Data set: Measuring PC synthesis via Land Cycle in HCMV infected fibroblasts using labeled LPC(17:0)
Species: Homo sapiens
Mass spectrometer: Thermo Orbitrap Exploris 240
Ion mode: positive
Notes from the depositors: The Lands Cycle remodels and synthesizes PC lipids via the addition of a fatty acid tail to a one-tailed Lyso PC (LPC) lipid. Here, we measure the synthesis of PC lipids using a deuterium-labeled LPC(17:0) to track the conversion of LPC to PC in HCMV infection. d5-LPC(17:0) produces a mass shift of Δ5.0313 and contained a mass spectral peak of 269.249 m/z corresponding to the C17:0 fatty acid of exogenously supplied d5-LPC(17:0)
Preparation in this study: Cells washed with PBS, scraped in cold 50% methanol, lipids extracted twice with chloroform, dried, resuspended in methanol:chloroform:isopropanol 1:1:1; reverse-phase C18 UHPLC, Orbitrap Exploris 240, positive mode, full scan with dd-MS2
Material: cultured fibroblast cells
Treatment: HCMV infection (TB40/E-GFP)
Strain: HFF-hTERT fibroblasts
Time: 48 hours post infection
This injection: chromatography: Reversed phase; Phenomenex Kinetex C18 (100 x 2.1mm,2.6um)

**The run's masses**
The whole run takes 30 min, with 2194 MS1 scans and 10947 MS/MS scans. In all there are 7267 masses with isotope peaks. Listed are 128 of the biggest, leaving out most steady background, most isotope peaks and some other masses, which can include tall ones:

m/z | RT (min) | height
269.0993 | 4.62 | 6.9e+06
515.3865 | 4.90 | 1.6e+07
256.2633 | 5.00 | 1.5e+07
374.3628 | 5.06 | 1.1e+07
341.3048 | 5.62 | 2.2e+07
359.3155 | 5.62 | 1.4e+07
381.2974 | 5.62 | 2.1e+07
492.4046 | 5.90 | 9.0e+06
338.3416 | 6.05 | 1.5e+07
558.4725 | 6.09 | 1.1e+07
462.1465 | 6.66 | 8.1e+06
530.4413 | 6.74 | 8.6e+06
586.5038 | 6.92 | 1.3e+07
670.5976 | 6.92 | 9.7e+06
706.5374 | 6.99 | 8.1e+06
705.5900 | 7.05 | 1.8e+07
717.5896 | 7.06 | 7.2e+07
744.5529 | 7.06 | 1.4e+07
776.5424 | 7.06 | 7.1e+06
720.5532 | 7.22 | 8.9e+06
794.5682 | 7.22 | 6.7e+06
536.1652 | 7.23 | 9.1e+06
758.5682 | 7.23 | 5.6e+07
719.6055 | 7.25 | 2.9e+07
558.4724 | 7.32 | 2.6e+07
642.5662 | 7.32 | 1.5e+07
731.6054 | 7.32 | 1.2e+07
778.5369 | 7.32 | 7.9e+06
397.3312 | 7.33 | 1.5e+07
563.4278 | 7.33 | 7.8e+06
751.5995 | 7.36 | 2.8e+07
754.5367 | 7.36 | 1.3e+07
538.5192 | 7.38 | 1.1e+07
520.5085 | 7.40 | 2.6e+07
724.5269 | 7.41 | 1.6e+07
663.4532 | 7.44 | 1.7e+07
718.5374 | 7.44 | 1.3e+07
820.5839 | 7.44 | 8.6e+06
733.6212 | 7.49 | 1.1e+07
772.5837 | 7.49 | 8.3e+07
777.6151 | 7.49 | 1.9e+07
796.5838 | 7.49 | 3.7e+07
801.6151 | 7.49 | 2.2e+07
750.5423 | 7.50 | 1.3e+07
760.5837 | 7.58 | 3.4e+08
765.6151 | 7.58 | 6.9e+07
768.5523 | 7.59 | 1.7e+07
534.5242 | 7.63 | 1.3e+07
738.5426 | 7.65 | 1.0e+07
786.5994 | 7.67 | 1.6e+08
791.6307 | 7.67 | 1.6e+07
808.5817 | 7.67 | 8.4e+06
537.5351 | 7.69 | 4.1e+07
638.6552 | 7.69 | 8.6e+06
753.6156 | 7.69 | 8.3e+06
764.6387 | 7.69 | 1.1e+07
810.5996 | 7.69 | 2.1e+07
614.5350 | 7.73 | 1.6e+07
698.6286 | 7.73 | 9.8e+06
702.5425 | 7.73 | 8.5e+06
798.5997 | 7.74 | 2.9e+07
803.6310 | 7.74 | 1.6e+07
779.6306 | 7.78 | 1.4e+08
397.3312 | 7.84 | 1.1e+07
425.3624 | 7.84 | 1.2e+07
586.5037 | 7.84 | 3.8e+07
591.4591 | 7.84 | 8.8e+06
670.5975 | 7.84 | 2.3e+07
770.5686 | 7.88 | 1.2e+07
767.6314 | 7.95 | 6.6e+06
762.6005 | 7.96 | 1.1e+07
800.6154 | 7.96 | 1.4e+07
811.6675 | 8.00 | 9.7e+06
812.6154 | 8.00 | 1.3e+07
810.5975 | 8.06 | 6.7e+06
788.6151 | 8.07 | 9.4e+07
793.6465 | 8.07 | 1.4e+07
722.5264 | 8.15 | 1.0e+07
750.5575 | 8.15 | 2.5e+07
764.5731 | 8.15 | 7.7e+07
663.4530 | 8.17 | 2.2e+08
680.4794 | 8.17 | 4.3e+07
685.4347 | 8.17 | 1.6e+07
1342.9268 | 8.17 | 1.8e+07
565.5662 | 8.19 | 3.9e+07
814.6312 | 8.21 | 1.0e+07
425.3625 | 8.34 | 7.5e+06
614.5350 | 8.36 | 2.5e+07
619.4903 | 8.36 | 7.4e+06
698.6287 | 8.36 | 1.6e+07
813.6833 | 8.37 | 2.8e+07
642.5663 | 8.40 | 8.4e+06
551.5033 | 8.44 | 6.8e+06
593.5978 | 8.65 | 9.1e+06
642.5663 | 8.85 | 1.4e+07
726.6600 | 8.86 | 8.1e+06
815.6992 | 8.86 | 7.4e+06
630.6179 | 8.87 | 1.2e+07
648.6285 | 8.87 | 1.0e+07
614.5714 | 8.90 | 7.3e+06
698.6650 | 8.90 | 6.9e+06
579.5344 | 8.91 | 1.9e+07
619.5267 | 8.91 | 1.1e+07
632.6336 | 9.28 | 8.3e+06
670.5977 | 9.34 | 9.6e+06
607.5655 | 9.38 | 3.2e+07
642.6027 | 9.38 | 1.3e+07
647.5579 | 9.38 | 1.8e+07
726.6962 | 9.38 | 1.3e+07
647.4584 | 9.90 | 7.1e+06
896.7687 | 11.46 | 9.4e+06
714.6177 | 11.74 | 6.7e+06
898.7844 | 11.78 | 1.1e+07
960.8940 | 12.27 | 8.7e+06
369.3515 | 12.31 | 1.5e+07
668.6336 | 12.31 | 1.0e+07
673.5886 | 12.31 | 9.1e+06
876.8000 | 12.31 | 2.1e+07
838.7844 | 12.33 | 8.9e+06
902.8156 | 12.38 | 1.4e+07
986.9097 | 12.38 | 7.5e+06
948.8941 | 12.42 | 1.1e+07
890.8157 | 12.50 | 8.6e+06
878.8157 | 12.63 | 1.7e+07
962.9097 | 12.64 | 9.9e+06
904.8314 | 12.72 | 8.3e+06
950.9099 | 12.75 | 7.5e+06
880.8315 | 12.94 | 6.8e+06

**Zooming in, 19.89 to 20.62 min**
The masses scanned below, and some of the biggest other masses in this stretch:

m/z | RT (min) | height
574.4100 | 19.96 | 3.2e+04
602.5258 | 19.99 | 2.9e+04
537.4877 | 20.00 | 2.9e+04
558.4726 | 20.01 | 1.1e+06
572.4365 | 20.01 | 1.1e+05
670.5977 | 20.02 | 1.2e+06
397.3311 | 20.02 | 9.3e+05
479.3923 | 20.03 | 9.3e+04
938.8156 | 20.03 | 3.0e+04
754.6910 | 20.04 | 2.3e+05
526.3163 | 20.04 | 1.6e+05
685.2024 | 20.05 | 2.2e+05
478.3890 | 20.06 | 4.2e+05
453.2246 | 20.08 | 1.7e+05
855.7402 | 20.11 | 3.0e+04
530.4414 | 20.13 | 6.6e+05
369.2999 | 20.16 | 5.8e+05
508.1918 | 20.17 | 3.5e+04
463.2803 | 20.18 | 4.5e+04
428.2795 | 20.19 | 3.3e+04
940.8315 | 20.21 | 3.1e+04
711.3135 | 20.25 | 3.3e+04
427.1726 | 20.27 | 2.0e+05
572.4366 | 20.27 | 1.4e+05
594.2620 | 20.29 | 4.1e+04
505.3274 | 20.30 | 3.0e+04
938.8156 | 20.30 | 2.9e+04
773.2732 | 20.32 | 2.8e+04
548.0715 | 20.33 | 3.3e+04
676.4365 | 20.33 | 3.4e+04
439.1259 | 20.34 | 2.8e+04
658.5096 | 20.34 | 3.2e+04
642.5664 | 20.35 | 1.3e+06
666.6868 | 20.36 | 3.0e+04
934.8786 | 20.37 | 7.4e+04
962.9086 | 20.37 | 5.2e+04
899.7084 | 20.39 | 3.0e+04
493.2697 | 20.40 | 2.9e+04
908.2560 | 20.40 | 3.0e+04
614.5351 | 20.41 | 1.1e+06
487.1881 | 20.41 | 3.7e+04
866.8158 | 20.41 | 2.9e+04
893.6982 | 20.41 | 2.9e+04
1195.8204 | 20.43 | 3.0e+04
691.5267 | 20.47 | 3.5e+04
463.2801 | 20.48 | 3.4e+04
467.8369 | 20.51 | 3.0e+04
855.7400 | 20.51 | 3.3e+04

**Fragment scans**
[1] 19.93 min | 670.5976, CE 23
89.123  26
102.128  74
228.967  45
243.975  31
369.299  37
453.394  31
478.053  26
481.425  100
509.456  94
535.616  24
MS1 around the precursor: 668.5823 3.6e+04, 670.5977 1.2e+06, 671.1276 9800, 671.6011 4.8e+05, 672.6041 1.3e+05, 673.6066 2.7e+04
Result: The ion is C40H80NO6+. Confidence 0.99. Class: Glycerolipids.
Peak formulas, by exact mass: 369.299 C22H41O4+; 453.394 C28H53O4+; 481.425 C30H57O4+; 509.456 C32H61O4+; 535.616 C38H79+

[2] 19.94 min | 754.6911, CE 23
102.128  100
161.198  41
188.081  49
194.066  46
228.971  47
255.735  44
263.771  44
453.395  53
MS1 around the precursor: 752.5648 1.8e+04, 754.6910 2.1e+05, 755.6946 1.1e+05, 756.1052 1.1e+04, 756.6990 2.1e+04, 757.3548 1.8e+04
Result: Ion formula probably C46H92NO6+.

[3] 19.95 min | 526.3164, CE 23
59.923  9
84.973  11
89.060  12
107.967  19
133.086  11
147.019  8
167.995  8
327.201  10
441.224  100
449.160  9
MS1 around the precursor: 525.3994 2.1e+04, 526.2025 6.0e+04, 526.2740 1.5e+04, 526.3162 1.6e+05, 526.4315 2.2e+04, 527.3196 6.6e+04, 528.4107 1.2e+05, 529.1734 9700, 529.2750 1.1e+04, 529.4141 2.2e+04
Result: No confident formula. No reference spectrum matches.

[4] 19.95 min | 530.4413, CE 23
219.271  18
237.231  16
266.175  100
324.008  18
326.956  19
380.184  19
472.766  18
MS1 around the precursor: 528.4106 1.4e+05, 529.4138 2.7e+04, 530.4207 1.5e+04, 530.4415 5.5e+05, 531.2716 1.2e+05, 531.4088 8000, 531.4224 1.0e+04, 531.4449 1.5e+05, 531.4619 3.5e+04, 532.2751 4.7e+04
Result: Ion formula probably C30H60NO6+. This scan alone may not settle the call. Some main peaks are unassigned, so the spectrum may be mixed.

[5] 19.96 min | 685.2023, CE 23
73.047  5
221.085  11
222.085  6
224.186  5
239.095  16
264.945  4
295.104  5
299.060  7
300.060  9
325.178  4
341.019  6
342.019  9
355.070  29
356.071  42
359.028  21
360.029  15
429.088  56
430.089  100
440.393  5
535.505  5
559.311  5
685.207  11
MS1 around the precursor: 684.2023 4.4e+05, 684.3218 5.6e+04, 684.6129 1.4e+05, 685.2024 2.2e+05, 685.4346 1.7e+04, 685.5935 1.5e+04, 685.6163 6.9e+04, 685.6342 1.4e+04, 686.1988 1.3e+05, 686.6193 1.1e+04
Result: Reads as siloxane background ion. Confidence 0.95. The spectrum may be mixed.

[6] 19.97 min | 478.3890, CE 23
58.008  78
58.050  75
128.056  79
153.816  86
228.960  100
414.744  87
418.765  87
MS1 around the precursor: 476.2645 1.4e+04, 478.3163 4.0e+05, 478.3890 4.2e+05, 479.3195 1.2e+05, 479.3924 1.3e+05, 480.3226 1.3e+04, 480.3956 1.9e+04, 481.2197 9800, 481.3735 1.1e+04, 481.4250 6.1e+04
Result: Ion formula probably C29H52NO4+. Some main peaks are unassigned, so the spectrum may be mixed.

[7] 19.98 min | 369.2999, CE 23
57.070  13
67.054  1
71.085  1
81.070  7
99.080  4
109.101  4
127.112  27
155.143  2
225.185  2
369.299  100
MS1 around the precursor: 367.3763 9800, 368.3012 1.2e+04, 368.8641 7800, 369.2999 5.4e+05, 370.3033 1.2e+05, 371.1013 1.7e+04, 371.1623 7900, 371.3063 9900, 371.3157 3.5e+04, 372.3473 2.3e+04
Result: The ion is C22H41O4+. Confidence 1.00. Class: Fatty Acyls. Possibly formed in the source.
Peak formulas, by exact mass: 57.070 C4H9+; 67.054 C5H7+; 71.085 C5H11+; 81.070 C6H9+; 99.080 C6H11O+; 109.101 C8H13+; 127.112 C8H15O+; 155.143 C10H19O+; 225.185 C14H25O2+; 369.299 C22H41O4+ (precursor)

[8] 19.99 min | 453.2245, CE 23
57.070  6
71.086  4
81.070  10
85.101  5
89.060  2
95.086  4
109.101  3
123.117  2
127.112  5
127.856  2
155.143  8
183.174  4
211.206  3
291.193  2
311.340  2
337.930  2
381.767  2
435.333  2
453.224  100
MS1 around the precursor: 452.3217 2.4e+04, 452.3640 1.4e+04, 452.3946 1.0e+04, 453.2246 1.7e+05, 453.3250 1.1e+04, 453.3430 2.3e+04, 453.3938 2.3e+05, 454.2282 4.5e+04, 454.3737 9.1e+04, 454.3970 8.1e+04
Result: Candidate ion formulas, none certain: C20H38O9P+, score 0.61; C25H34NaO6+, score 0.29. Top candidate: [M+H]+ of C20H37O9P. Under C20H38O9P+: assigned product ions: 211.206 C14H27O+, 183.174 C12H23O+, 155.143 C10H19O+, 127.112 C8H15O+, 123.117 C9H15+, 109.101 C8H13+, 95.086 C7H11+, 89.060 C4H9O2+, 85.101 C6H13+, 81.070 C6H9+, 71.086 C5H11+, 57.070 C4H9+. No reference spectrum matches. The spectrum may be mixed.

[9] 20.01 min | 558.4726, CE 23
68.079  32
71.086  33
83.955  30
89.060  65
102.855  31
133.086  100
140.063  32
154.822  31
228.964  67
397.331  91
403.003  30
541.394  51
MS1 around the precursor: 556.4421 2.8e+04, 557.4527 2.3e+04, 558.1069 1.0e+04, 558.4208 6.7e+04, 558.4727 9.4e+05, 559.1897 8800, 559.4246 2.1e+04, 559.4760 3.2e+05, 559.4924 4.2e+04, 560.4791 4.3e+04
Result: Ion formula probably C32H64NO6+.
Peak formulas, by exact mass: 71.086 C5H11+; 140.063 C11H8+•; 397.331 C24H45O4+

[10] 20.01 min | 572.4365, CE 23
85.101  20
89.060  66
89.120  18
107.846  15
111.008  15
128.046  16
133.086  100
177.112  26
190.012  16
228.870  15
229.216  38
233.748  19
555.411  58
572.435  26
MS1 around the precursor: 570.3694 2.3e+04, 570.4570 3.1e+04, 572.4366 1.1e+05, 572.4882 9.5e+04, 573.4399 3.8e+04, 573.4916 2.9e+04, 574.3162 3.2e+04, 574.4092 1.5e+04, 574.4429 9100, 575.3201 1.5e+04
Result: [M+NH4]+ of C28H58O10; a weak lead is CCCCCCCCCCOCCOCCOCCOCCOCCOCCOCCOCCOCCO or something close to it. Confidence 0.52. Class: Organooxygen compounds.
Peak formulas, by exact mass: 85.101 C6H13+; 89.060 C4H9O2+; 111.008 C5H3O3+; 133.086 C6H13O3+; 177.112 C8H17O4+; 229.216 C14H29O2+; 555.411 C28H59O10+ (loss of NH3); 572.435 C28H62NO10+ (precursor)

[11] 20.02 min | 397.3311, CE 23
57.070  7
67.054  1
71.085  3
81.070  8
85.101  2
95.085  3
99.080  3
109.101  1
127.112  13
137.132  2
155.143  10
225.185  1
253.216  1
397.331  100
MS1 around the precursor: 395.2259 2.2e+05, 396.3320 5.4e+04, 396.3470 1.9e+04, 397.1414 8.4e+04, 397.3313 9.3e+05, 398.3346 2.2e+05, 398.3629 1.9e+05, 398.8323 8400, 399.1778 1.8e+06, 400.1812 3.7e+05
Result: The ion is C24H45O4+. Confidence 0.99. Class: Fatty Acyls. Possibly formed in the source.
Peak formulas, by exact mass: 57.070 C4H9+; 67.054 C5H7+; 71.085 C5H11+; 81.070 C6H9+; 85.101 C6H13+; 95.085 C7H11+; 99.080 C6H11O+; 109.101 C8H13+; 127.112 C8H15O+; 137.132 C10H17+; 155.143 C10H19O+; 225.185 C14H25O2+; 253.216 C16H29O2+; 397.331 C24H45O4+ (precursor)

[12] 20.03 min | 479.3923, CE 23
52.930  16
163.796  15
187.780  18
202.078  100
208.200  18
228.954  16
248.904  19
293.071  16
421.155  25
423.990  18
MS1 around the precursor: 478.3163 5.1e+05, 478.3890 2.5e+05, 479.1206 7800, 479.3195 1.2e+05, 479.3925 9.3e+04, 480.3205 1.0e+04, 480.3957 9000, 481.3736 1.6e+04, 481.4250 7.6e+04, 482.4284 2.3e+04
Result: Ion formula probably C29H52NO4+. What was isolated is the M+1 isotope of that ion. The spectrum may be mixed.

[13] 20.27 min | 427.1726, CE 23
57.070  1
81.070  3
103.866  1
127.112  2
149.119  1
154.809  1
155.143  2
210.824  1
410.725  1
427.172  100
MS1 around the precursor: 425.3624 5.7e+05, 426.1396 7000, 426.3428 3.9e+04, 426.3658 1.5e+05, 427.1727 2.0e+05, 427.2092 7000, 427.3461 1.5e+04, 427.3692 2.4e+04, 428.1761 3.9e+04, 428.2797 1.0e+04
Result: Ion formula probably C22H28NaO7+. This ion alone may not settle the call. Confidence 0.71.
Peak formulas, by exact mass: 57.070 C4H9+; 81.070 C6H9+; 127.112 C8H15O+; 155.143 C10H19O+; 427.172 C22H28NaO7+ (precursor)

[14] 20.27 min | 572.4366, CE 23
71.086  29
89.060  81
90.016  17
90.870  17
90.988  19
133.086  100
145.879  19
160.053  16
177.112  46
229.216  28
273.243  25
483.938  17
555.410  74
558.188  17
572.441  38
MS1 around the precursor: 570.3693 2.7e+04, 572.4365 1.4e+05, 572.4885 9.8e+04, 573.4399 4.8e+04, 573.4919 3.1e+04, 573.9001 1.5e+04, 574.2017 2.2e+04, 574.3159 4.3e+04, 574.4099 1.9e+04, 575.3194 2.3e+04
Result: [M+NH4]+ of C28H58O10; a weak lead is CCCCCCCCCCOCCOCCOCCOCCOCCOCCOCCOCCOCCO or something close to it. Confidence 0.52. Class: Organooxygen compounds.
Peak formulas, by exact mass: 71.086 C5H11+; 89.060 C4H9O2+; 133.086 C6H13O3+; 177.112 C8H17O4+; 229.216 C14H29O2+; 273.243 C16H33O3+; 555.410 C28H59O10+ (loss of NH3); 572.441 C28H62NO10+ (precursor)

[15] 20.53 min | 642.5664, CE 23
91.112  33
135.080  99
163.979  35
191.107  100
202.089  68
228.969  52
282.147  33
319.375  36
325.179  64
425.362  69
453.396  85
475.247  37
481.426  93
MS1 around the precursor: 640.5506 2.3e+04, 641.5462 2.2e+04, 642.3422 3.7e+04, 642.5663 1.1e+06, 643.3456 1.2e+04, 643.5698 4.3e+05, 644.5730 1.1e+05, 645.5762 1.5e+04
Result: Ion formula probably C38H76NO6+.

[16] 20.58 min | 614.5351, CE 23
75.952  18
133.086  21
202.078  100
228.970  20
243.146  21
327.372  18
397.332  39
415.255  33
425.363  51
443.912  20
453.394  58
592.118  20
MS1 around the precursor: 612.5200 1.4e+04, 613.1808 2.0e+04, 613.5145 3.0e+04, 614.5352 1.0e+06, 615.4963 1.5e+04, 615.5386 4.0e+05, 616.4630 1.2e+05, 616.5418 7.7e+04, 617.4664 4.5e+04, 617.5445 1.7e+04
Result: The ion is C36H72NO6+.

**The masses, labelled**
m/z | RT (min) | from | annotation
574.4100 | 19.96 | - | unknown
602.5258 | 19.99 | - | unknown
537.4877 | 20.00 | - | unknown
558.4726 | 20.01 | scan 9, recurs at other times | tentatively C32H64NO6+ (perhaps background, or a peak's tail)
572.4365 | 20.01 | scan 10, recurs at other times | tentatively CCCCCCCCCCOCCOCCOCCOCCOCCOCCOCCOCCOCCO or an isomer, C28H58O10 [M+NH4]+, usually a lab contaminant (perhaps background, or a peak's tail)
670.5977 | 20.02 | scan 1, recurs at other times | C40H80NO6+ (perhaps background, or a peak's tail)
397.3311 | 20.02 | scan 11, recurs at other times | C24H45O4+ (perhaps background, or a peak's tail)
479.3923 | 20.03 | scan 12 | perhaps an isotope peak of C29H52NO4+
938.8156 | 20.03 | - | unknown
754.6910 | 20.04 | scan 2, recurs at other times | tentatively C46H92NO6+ (perhaps background, or a peak's tail)
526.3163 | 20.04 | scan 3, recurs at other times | unknown (perhaps background, or a peak's tail)
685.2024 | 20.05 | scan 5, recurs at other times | probably a siloxane background ion (perhaps background, or a peak's tail)
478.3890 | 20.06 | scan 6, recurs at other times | tentatively C29H52NO4+ (the spectrum may be mixed) (perhaps background, or a peak's tail)
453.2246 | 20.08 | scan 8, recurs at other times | unknown (perhaps background, or a peak's tail)
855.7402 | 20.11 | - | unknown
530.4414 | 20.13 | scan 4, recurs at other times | tentatively C30H60NO6+ (the spectrum may be mixed) (perhaps background, or a peak's tail)
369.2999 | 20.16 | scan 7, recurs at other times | C22H41O4+ (perhaps background, or a peak's tail)
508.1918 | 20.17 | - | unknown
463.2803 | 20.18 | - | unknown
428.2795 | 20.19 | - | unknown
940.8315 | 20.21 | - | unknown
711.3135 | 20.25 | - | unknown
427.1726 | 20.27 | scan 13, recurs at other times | tentatively C22H28NaO7+ (perhaps background, or a peak's tail)
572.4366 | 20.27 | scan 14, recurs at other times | tentatively CCCCCCCCCCOCCOCCOCCOCCOCCOCCOCCOCCOCCO or an isomer, C28H58O10 [M+NH4]+, usually a lab contaminant (perhaps background, or a peak's tail)
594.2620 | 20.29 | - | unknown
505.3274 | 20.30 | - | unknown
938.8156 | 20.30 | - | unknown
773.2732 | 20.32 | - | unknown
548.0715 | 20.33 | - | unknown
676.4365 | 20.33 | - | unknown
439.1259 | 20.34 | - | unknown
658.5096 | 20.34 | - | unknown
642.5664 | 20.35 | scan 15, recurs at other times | tentatively C38H76NO6+ (perhaps background, or a peak's tail)
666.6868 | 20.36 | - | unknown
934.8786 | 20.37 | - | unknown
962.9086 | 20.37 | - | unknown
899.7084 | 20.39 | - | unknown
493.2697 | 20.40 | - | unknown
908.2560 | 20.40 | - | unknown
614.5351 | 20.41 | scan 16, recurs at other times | probably C36H72NO6+ (perhaps background, or a peak's tail)
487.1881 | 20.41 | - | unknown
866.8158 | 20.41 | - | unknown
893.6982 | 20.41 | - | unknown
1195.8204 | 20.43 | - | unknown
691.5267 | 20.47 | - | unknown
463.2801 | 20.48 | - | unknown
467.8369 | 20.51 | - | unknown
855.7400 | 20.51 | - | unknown